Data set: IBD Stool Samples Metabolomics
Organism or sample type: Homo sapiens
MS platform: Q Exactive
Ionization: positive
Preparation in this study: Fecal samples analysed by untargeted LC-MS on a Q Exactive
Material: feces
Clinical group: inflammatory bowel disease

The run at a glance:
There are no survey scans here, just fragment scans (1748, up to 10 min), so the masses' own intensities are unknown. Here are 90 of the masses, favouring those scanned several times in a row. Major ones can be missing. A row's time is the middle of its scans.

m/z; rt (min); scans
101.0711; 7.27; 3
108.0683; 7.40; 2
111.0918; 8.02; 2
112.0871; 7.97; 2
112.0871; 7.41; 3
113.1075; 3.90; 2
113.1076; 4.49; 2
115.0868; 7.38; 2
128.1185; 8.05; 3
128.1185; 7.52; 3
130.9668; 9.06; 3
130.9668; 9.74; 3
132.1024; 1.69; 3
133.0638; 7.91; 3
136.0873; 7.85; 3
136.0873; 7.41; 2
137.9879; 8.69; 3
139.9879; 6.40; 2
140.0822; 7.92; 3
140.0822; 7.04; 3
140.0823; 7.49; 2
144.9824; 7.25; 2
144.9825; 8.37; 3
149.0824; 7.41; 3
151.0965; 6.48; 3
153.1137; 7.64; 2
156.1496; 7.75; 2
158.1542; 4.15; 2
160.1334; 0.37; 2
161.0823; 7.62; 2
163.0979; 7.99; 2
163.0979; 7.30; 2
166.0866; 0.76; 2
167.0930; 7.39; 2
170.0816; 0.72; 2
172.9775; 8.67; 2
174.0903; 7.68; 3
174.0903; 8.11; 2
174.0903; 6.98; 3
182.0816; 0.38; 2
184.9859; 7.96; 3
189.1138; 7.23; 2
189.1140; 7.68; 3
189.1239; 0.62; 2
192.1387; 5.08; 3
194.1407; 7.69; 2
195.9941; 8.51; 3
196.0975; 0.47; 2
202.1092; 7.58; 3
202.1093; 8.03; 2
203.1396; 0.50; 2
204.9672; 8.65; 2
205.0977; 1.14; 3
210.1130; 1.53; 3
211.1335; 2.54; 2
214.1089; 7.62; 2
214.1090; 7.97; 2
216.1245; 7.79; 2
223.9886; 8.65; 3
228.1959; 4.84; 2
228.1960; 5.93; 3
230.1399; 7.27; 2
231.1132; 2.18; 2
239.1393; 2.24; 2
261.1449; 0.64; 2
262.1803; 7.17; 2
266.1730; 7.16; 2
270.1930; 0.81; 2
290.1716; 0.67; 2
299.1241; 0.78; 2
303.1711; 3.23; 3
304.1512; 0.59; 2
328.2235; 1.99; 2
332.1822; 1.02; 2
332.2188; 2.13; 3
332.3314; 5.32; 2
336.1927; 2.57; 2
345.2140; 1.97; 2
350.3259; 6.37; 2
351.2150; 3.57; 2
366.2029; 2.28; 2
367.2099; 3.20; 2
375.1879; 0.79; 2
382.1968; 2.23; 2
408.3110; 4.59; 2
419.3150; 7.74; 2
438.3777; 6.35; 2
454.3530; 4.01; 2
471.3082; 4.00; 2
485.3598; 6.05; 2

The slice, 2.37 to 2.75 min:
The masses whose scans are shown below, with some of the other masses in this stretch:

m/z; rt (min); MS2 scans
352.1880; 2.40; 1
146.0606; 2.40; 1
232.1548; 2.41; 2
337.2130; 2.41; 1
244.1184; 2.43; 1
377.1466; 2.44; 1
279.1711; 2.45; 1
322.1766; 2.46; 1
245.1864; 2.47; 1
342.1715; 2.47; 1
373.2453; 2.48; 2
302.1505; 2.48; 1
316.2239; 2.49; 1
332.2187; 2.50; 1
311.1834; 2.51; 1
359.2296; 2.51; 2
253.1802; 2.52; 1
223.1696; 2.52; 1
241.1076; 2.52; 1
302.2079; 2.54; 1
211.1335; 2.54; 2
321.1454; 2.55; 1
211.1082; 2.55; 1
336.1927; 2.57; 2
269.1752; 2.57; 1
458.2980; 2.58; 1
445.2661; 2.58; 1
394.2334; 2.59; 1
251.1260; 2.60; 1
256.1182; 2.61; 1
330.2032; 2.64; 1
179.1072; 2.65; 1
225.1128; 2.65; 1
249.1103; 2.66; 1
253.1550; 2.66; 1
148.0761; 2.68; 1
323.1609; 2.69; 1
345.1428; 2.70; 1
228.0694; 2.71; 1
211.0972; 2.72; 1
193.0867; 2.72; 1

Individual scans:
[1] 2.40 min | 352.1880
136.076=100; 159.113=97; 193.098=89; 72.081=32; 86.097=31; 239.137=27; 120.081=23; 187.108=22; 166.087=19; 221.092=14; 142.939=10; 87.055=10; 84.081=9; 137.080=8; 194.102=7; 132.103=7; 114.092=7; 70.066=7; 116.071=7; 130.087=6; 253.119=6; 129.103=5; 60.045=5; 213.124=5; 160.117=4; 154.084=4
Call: C17H26N3O5+; most likely C17H25N3O5 as [M+H]+. No structure assigned.
Fragment ions:
m/z 60.045 C2H6NO+
m/z 70.066 C4H8N+
m/z 72.081 C4H10N+
m/z 84.081 C5H10N+
m/z 86.097 C5H12N+
m/z 87.055 C3H7N2O+
m/z 114.092 C6H12NO+
m/z 116.071 C5H10NO2+
m/z 120.081 C8H10N+
m/z 129.103 C6H13N2O+
m/z 130.087 C6H12NO2+
m/z 132.103 C6H14NO2+
m/z 136.076 C8H10NO+
m/z 159.113 C7H15N2O2+
m/z 166.087 C9H12NO2+
m/z 187.108 C8H15N2O3+
m/z 193.098 C10H13N2O2+
m/z 213.124 C10H17N2O3+
m/z 221.092 C11H13N2O3+
m/z 253.119 C12H17N2O4+
Possible structures for C17H25N3O5 [M+H]+ (probability):
Gly-Tyr-Ile, CCC(C)C(NC(=O)C(Cc1ccc(O)cc1)NC(=O)CN)C(=O)O (11%)
Gly-Tyr-Leu, CC(C)CC(NC(=O)C(Cc1ccc(O)cc1)NC(=O)CN)C(=O)O (10%)
none of these (79%)

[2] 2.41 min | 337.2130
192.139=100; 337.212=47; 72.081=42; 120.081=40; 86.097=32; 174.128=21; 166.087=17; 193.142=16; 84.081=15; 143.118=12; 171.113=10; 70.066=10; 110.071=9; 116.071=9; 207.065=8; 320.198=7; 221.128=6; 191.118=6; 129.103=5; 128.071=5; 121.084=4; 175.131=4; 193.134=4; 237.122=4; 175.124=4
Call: C18H29N2O4+; most likely C18H28N2O4 as [M+H]+. No structure assigned. Class: Carboxylic acids and derivatives.
Fragment ions:
m/z 70.066 C4H8N+
m/z 72.081 C4H10N+
m/z 84.081 C5H10N+
m/z 86.097 C5H12N+
m/z 116.071 C5H10NO2+
m/z 120.081 C8H10N+
m/z 128.071 C6H10NO2+
m/z 129.103 C6H13N2O+
m/z 143.118 C7H15N2O+
m/z 166.087 C9H12NO2+
m/z 171.113 C8H15N2O2+
m/z 174.128 C12H16N+
m/z 175.124 C11H15N2+
m/z 191.118 C11H15N2O+
m/z 192.139 C12H18NO+
m/z 193.134 C11H17N2O+
m/z 207.065 C11H11O4+
m/z 221.128 C12H17N2O2+
m/z 337.212 C18H29N2O4+ (precursor)

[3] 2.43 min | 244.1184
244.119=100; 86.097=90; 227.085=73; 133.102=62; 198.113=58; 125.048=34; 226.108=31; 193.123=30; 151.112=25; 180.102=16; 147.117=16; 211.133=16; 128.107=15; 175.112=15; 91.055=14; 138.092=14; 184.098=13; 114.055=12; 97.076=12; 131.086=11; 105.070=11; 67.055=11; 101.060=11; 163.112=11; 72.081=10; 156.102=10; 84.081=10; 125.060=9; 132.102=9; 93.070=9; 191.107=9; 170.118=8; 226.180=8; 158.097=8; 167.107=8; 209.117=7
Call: C11H18NO5+; most likely C11H17NO5 as [M+H]+. No structure assigned. Class: Carboxylic acids and derivatives.
Fragment ions:
m/z 67.055 C5H7+
m/z 72.081 C4H10N+
m/z 84.081 C5H10N+
m/z 86.097 C5H12N+
m/z 91.055 C7H7+
m/z 93.070 C7H9+
m/z 101.060 C5H9O2+
m/z 105.070 C8H9+
m/z 114.055 C5H8NO2+
m/z 125.048 C6H7NO2+•
m/z 125.060 C7H9O2+
m/z 128.107 C7H14NO+
m/z 131.086 C10H11+
m/z 132.102 C6H14NO2+
m/z 133.102 C10H13+
m/z 138.092 C8H12NO+
m/z 151.112 C10H15O+
m/z 156.102 C8H14NO2+
m/z 167.107 C10H15O2+
m/z 170.118 C9H16NO2+
m/z 180.102 C10H14NO2+
m/z 184.098 C9H14NO3+
m/z 198.113 C10H16NO3+
m/z 226.108 C11H16NO4+
m/z 244.119 C11H18NO5+ (precursor)

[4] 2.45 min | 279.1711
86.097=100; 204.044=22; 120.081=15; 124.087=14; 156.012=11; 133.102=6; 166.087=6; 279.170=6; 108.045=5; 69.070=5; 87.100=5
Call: C15H23N2O3+; most likely C15H22N2O3 as [M+H]+. No structure assigned. Class: Carboxylic acids and derivatives.
Fragment ions:
m/z 69.070 C5H9+
m/z 86.097 C5H12N+
m/z 108.045 C6H6NO+
m/z 120.081 C8H10N+
m/z 133.102 C10H13+
m/z 166.087 C9H12NO2+
m/z 279.170 C15H23N2O3+ (precursor)
Possible structures for C15H22N2O3 [M+H]+ (probability):
H-Ile-Phe, CCC(C)C(N)C(=O)NC(Cc1ccccc1)C(=O)O (16%)
H-Leu-Phe-OH, CC(C)CC(N)C(=O)NC(Cc1ccccc1)C(=O)O (12%)
none of these (72%)

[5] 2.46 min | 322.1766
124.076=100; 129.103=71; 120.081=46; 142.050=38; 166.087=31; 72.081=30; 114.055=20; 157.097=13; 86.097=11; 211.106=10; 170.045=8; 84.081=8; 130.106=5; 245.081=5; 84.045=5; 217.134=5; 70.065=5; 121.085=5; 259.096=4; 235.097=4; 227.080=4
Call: C16H24N3O4+; most likely C16H23N3O4 as [M+H]+. No structure assigned.
Fragment ions:
m/z 70.065 C4H8N+
m/z 72.081 C4H10N+
m/z 84.045 C4H6NO+
m/z 84.081 C5H10N+
m/z 86.097 C5H12N+
m/z 114.055 C5H8NO2+
m/z 120.081 C8H10N+
m/z 124.076 C7H10NO+
m/z 129.103 C6H13N2O+
m/z 142.050 C6H8NO3+
m/z 157.097 C7H13N2O2+
m/z 166.087 C9H12NO2+
m/z 170.045 C7H8NO4+
m/z 217.134 C13H17N2O+
m/z 235.097 C13H15O4+

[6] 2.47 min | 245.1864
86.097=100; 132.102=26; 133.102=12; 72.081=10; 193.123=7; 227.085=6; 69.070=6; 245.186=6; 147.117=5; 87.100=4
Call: C12H25N2O3+; most likely C12H24N2O3 as [M+H]+. No structure assigned. Class: Carboxylic acids and derivatives.
Fragment ions:
m/z 69.070 C5H9+
m/z 72.081 C4H10N+
m/z 86.097 C5H12N+
m/z 132.102 C6H14NO2+
m/z 133.102 C10H13+
m/z 147.117 C11H15+
m/z 245.186 C12H25N2O3+ (precursor)
Possible structures for C12H24N2O3 [M+H]+ (probability):
Isoleucylisoleucine, CCC(C)C(N)C(=O)NC(C(=O)O)C(C)CC (6%)
Leucylleucine, CC(C)CC(N)C(=O)NC(CC(C)C)C(=O)O (5%)
H-Leu-Ile-OH, CCC(C)C(NC(=O)C(N)CC(C)C)C(=O)O (5%)
H-Ile-Leu-OH, CCC(C)C(N)C(=O)NC(CC(C)C)C(=O)O (4%)
none of these (80%)

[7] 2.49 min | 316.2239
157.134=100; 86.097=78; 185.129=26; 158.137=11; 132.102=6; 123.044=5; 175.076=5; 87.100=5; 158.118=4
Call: C15H30N3O4+; most likely C15H29N3O4 as [M+H]+. No structure assigned.
Fragment ions:
m/z 86.097 C5H12N+
m/z 123.044 C7H7O2+
m/z 132.102 C6H14NO2+
m/z 157.134 C8H17N2O+
m/z 158.118 C8H16NO2+
m/z 185.129 C9H17N2O2+
Possible structures for C15H29N3O4 [M+H]+ (probability):
Ala-Ile-Ile, CCC(C)C(NC(=O)C(NC(=O)C(C)N)C(C)CC)C(=O)O (8%)
Ala-Ile-Leu, CCC(C)C(NC(=O)C(C)N)C(=O)NC(CC(C)C)C(=O)O (6%)
Ala-Leu-Ile, CCC(C)C(NC(=O)C(CC(C)C)NC(=O)C(C)N)C(=O)O (5%)
Ala-Leu-Leu, CC(C)CC(NC(=O)C(CC(C)C)NC(=O)C(C)N)C(=O)O (3%)
none of these (78%)

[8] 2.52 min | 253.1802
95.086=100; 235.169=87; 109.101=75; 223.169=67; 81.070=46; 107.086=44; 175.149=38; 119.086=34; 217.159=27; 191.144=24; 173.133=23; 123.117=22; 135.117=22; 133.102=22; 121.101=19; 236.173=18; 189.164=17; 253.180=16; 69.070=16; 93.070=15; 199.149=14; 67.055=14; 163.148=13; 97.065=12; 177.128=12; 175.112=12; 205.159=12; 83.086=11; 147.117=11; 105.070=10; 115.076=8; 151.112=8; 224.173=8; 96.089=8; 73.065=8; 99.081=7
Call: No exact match. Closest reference: 5-hydroxyculmorin, CC1(C)C(O)CCC2(C)C3C(O)CC2(C)C(O)C31 ([M+H-H2O]+ 237.1849), shifted by +15.9949 (+O). Ion formula C15H25O3+. Treat the relationship as a lead only.
Fragment ions:
m/z 67.055 C5H7+
m/z 69.070 C5H9+
m/z 81.070 C6H9+
m/z 83.086 C6H11+
m/z 93.070 C7H9+
m/z 95.086 C7H11+
m/z 97.065 C6H9O+
m/z 99.081 C6H11O+
m/z 105.070 C8H9+
m/z 107.086 C8H11+
m/z 109.101 C8H13+
m/z 115.076 C6H11O2+
m/z 119.086 C9H11+
m/z 121.101 C9H13+
m/z 123.117 C9H15+
m/z 133.102 C10H13+
m/z 135.117 C10H15+
m/z 147.117 C11H15+
m/z 151.112 C10H15O+
m/z 173.133 C13H17+
m/z 175.112 C12H15O+
m/z 175.149 C13H19+
m/z 177.128 C12H17O+
m/z 191.144 C13H19O+
m/z 217.159 C15H21O+
m/z 235.169 C15H23O2+
m/z 253.180 C15H25O3+ (precursor)

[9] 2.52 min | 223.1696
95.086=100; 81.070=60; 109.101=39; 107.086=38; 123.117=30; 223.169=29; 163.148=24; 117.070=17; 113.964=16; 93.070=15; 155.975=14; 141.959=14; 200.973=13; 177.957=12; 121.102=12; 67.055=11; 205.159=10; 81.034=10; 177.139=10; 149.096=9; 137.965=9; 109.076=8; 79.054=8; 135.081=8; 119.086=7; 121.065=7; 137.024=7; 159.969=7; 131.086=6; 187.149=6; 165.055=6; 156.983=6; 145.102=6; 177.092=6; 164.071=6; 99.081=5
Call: Composition C14H23O2+; not identified further.
Fragment ions:
m/z 67.055 C5H7+
m/z 79.054 C6H7+
m/z 81.034 C5H5O+
m/z 81.070 C6H9+
m/z 93.070 C7H9+
m/z 95.086 C7H11+
m/z 99.081 C6H11O+
m/z 107.086 C8H11+
m/z 109.101 C8H13+
m/z 117.070 C9H9+
m/z 119.086 C9H11+
m/z 121.065 C8H9O+
m/z 121.102 C9H13+
m/z 123.117 C9H15+
m/z 135.081 C9H11O+
m/z 145.102 C11H13+
m/z 149.096 C10H13O+
m/z 163.148 C12H19+
m/z 187.149 C14H19+
m/z 205.159 C14H21O+
m/z 223.169 C14H23O2+ (precursor)

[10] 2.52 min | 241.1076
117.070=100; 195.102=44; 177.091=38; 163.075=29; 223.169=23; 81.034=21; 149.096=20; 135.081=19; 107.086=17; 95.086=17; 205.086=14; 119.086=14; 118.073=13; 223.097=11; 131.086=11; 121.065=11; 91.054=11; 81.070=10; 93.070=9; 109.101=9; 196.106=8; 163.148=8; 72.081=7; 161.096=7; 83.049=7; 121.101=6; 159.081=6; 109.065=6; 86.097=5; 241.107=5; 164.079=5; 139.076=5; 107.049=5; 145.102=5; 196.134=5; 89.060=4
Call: C12H17O5+; most likely C12H16O5 as [M+H]+. No structure assigned.
Fragment ions:
m/z 81.034 C5H5O+
m/z 81.070 C6H9+
m/z 83.049 C5H7O+
m/z 89.060 C4H9O2+
m/z 91.054 C7H7+
m/z 93.070 C7H9+
m/z 95.086 C7H11+
m/z 107.049 C7H7O+
m/z 107.086 C8H11+
m/z 109.065 C7H9O+
m/z 109.101 C8H13+
m/z 117.070 C9H9+
m/z 119.086 C9H11+
m/z 121.065 C8H9O+
m/z 121.101 C9H13+
m/z 131.086 C10H11+
m/z 135.081 C9H11O+
m/z 139.076 C8H11O2+
m/z 145.102 C11H13+
m/z 149.096 C10H13O+
m/z 159.081 C11H11O+
m/z 161.096 C11H13O+
m/z 163.075 C10H11O2+
m/z 177.091 C11H13O2+
m/z 195.102 C11H15O3+
m/z 205.086 C12H13O3+
m/z 223.097 C12H15O4+
m/z 241.107 C12H17O5+ (precursor)

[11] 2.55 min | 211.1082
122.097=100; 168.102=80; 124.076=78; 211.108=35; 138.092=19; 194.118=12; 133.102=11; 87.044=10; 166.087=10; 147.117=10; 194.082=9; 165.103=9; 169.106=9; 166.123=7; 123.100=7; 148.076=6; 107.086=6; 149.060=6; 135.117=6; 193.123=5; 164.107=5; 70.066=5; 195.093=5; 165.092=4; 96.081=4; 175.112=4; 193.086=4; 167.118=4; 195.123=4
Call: C10H15N2O3+; most likely C10H14N2O3 as [M+H]+. No structure assigned.
Fragment ions:
m/z 70.066 C4H8N+
m/z 87.044 C4H7O2+
m/z 96.081 C6H10N+
m/z 107.086 C8H11+
m/z 122.097 C8H12N+
m/z 124.076 C7H10NO+
m/z 138.092 C8H12NO+
m/z 148.076 C9H10NO+
m/z 149.060 C9H9O2+
m/z 165.103 C9H13N2O+
m/z 166.087 C9H12NO2+
m/z 167.118 C9H15N2O+
m/z 168.102 C9H14NO2+
m/z 194.082 C10H12NO3+
m/z 211.108 C10H15N2O3+ (precursor)

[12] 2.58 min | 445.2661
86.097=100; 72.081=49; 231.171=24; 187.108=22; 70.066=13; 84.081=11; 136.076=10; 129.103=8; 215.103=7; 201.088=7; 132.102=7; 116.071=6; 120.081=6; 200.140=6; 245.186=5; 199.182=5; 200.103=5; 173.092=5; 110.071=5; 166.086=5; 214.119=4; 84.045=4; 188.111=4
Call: C20H37N4O7+; most likely C20H36N4O7 as [M+H]+. No structure assigned.
Fragment ions:
m/z 70.066 C4H8N+
m/z 72.081 C4H10N+
m/z 84.045 C4H6NO+
m/z 84.081 C5H10N+
m/z 86.097 C5H12N+
m/z 110.071 C5H8N3+
m/z 116.071 C5H10NO2+
m/z 120.081 C8H10N+
m/z 129.103 C6H13N2O+
m/z 132.102 C6H14NO2+
m/z 136.076 C8H10NO+
m/z 166.086 C9H12NO2+
m/z 173.092 C7H13N2O3+
m/z 187.108 C8H15N2O3+
m/z 199.182 C11H23N2O+
m/z 200.103 C8H14N3O3+
m/z 200.140 C9H18N3O2+
m/z 201.088 C8H13N2O4+
m/z 214.119 C9H16N3O3+
m/z 215.103 C9H15N2O4+
m/z 231.171 C11H23N2O3+
m/z 245.186 C12H25N2O3+

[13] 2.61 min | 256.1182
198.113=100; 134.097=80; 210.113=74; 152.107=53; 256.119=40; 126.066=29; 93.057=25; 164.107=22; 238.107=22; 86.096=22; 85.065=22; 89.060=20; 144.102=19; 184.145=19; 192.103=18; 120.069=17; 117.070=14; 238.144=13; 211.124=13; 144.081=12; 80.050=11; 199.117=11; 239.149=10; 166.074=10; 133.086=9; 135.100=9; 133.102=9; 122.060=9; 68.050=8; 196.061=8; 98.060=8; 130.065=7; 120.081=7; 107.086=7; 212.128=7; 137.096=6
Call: C12H18NO5+; most likely C12H17NO5 as [M+H]+. No structure assigned.
Fragment ions:
m/z 68.050 C4H6N+
m/z 80.050 C5H6N+
m/z 85.065 C5H9O+
m/z 86.096 C5H12N+
m/z 89.060 C4H9O2+
m/z 93.057 C6H7N+•
m/z 98.060 C5H8NO+
m/z 107.086 C8H11+
m/z 117.070 C9H9+
m/z 120.081 C8H10N+
m/z 122.060 C7H8NO+
m/z 130.065 C9H8N+
m/z 133.086 C6H13O3+
m/z 133.102 C10H13+
m/z 134.097 C9H12N+
m/z 137.096 C9H13O+
m/z 144.081 C10H10N+
m/z 144.102 C7H14NO2+
m/z 152.107 C9H14NO+
m/z 164.107 C10H14NO+
m/z 192.103 C11H14NO2+
m/z 196.061 C9H10NO4+
m/z 198.113 C10H16NO3+
m/z 210.113 C11H16NO3+
m/z 212.128 C11H18NO3+
m/z 238.107 C12H16NO4+
m/z 256.119 C12H18NO5+ (precursor)

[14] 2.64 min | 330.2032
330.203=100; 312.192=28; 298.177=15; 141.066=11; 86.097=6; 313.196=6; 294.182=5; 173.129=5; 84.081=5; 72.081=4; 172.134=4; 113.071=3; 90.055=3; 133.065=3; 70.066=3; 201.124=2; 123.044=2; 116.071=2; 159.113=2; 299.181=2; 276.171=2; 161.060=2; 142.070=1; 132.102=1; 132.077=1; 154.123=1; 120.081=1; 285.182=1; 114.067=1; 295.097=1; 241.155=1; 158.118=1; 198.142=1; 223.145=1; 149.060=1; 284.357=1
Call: Composition C15H28N3O5+; not identified further.
Fragment ions:
m/z 70.066 C4H8N+
m/z 72.081 C4H10N+
m/z 84.081 C5H10N+
m/z 86.097 C5H12N+
m/z 90.055 C3H8NO2+
m/z 113.071 C5H9N2O+
m/z 114.067 C4H8N3O+
m/z 116.071 C5H10NO2+
m/z 120.081 C8H10N+
m/z 123.044 C7H7O2+
m/z 132.077 C4H10N3O2+
m/z 132.102 C6H14NO2+
m/z 133.065 C9H9O+
m/z 141.066 C6H9N2O2+
m/z 149.060 C9H9O2+
m/z 154.123 C9H16NO+
m/z 158.118 C8H16NO2+
m/z 159.113 C7H15N2O2+
m/z 161.060 C10H9O2+
m/z 172.134 C9H18NO2+
m/z 173.129 C8H17N2O2+
m/z 201.124 C9H17N2O3+
m/z 223.145 C12H19N2O2+
m/z 241.155 C12H21N2O3+
m/z 276.171 C15H22N3O2+
m/z 285.182 C14H25N2O4+
m/z 294.182 C15H24N3O3+
m/z 298.177 C14H24N3O4+
m/z 312.192 C15H26N3O4+
m/z 330.203 C15H28N3O5+ (precursor)

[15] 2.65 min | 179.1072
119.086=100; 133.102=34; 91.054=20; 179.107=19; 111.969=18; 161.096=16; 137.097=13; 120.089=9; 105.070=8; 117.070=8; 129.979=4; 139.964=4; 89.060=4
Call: Composition C11H15O2+; not identified further.
Fragment ions:
m/z 91.054 C7H7+
m/z 105.070 C8H9+
m/z 117.070 C9H9+
m/z 119.086 C9H11+
m/z 133.102 C10H13+
m/z 137.097 C9H13O+
m/z 161.096 C11H13O+
m/z 179.107 C11H15O2+ (precursor)

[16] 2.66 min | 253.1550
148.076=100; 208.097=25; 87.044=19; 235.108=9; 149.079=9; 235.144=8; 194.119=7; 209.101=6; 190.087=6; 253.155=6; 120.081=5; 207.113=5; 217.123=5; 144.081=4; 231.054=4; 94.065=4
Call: C13H21N2O3+; most likely C13H17NO3 as [M+NH4]+. No structure assigned.
Fragment ions:
m/z 87.044 C4H7O2+
m/z 94.065 C6H8N+
m/z 120.081 C8H10N+
m/z 144.081 C10H10N+
m/z 148.076 C9H10NO+
m/z 190.087 C11H12NO2+
m/z 194.119 C11H16NO2+
m/z 207.113 C11H15N2O2+
m/z 208.097 C11H14NO3+
m/z 235.144 C13H19N2O2+
m/z 253.155 C13H21N2O3+ (precursor)

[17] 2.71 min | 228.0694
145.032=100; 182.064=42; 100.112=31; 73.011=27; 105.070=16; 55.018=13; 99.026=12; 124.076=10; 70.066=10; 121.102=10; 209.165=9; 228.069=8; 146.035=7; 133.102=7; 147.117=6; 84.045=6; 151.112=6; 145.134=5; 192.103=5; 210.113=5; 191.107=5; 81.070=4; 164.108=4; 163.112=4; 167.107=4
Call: C10H14NO3S+; most likely C10H13NO3S as [M+H]+. No structure assigned.
Fragment ions:
m/z 55.018 C3H3O+
m/z 70.066 C4H8N+
m/z 73.011 C3H5S+
m/z 81.070 C6H9+
m/z 84.045 C4H6NO+
m/z 99.026 C5H7S+
m/z 105.070 C8H9+
m/z 121.102 C9H13+
m/z 124.076 C7H10NO+
m/z 133.102 C10H13+
m/z 145.032 C6H9O2S+
m/z 164.108 C10H14NO+
m/z 182.064 C9H12NOS+
m/z 228.069 C10H14NO3S+ (precursor)
Possible structures for C10H13NO3S [M+H]+ (probability):
C=CCSCC(NC(=O)C#CC)C(=O)O (in silico) (11%)
none of these (89%)

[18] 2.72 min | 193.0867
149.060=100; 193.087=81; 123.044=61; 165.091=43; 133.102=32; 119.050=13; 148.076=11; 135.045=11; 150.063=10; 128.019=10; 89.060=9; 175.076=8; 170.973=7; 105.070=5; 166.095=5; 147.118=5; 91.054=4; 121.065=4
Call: Composition C11H13O3+; not identified further.
Fragment ions:
m/z 91.054 C7H7+
m/z 105.070 C8H9+
m/z 119.050 C8H7O+
m/z 121.065 C8H9O+
m/z 123.044 C7H7O2+
m/z 135.045 C8H7O2+
m/z 149.060 C9H9O2+
m/z 165.091 C10H13O2+
m/z 175.076 C11H11O2+
m/z 193.087 C11H13O3+ (precursor)

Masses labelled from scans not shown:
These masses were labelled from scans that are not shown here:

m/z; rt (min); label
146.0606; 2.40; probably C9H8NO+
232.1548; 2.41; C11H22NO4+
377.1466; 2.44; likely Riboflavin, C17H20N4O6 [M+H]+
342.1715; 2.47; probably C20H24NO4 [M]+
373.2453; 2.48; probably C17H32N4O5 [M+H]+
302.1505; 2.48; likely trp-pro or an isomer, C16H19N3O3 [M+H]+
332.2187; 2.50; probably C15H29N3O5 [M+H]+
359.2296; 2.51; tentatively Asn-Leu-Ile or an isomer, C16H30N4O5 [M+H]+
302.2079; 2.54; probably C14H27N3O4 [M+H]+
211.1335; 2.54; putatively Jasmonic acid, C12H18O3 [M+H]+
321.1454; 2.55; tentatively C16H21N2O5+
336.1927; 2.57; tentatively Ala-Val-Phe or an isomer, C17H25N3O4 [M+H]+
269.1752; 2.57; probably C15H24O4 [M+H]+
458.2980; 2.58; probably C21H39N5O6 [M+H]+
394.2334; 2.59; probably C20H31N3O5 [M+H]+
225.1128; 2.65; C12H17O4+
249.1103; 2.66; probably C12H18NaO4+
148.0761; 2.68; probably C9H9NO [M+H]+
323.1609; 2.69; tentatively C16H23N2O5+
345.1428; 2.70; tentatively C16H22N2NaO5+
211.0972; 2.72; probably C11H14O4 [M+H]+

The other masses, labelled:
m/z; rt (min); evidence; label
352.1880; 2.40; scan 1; probably C17H25N3O5 [M+H]+
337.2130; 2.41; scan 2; probably C18H28N2O4 [M+H]+
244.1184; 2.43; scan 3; probably C11H17NO5 [M+H]+
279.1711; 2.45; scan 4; probably C15H22N2O3 [M+H]+
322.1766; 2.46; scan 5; probably C16H23N3O4 [M+H]+
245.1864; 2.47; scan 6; probably C12H24N2O3 [M+H]+
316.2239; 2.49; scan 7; probably C15H29N3O4 [M+H]+
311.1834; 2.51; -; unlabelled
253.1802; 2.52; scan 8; C15H25O3+
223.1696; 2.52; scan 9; C14H23O2+
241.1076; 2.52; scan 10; probably C12H16O5 [M+H]+
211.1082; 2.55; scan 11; probably C10H14N2O3 [M+H]+
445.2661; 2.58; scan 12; probably C20H36N4O7 [M+H]+
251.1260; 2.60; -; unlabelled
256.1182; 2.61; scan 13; probably C12H17NO5 [M+H]+
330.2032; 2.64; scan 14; C15H28N3O5+
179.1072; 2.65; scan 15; C11H15O2+
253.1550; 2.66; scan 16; probably C13H17NO3 [M+NH4]+
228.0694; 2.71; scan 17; probably C10H13NO3S [M+H]+
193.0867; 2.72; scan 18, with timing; probably [M+H-H2O]+ of the molecule that gives 211.0972 (C11H14O4)

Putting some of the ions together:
- At 2.72 min, 2 masses probably come from one molecule, C11H14O4: 211.0972 [M+H]+ and 193.0867 [M+H-H2O]+.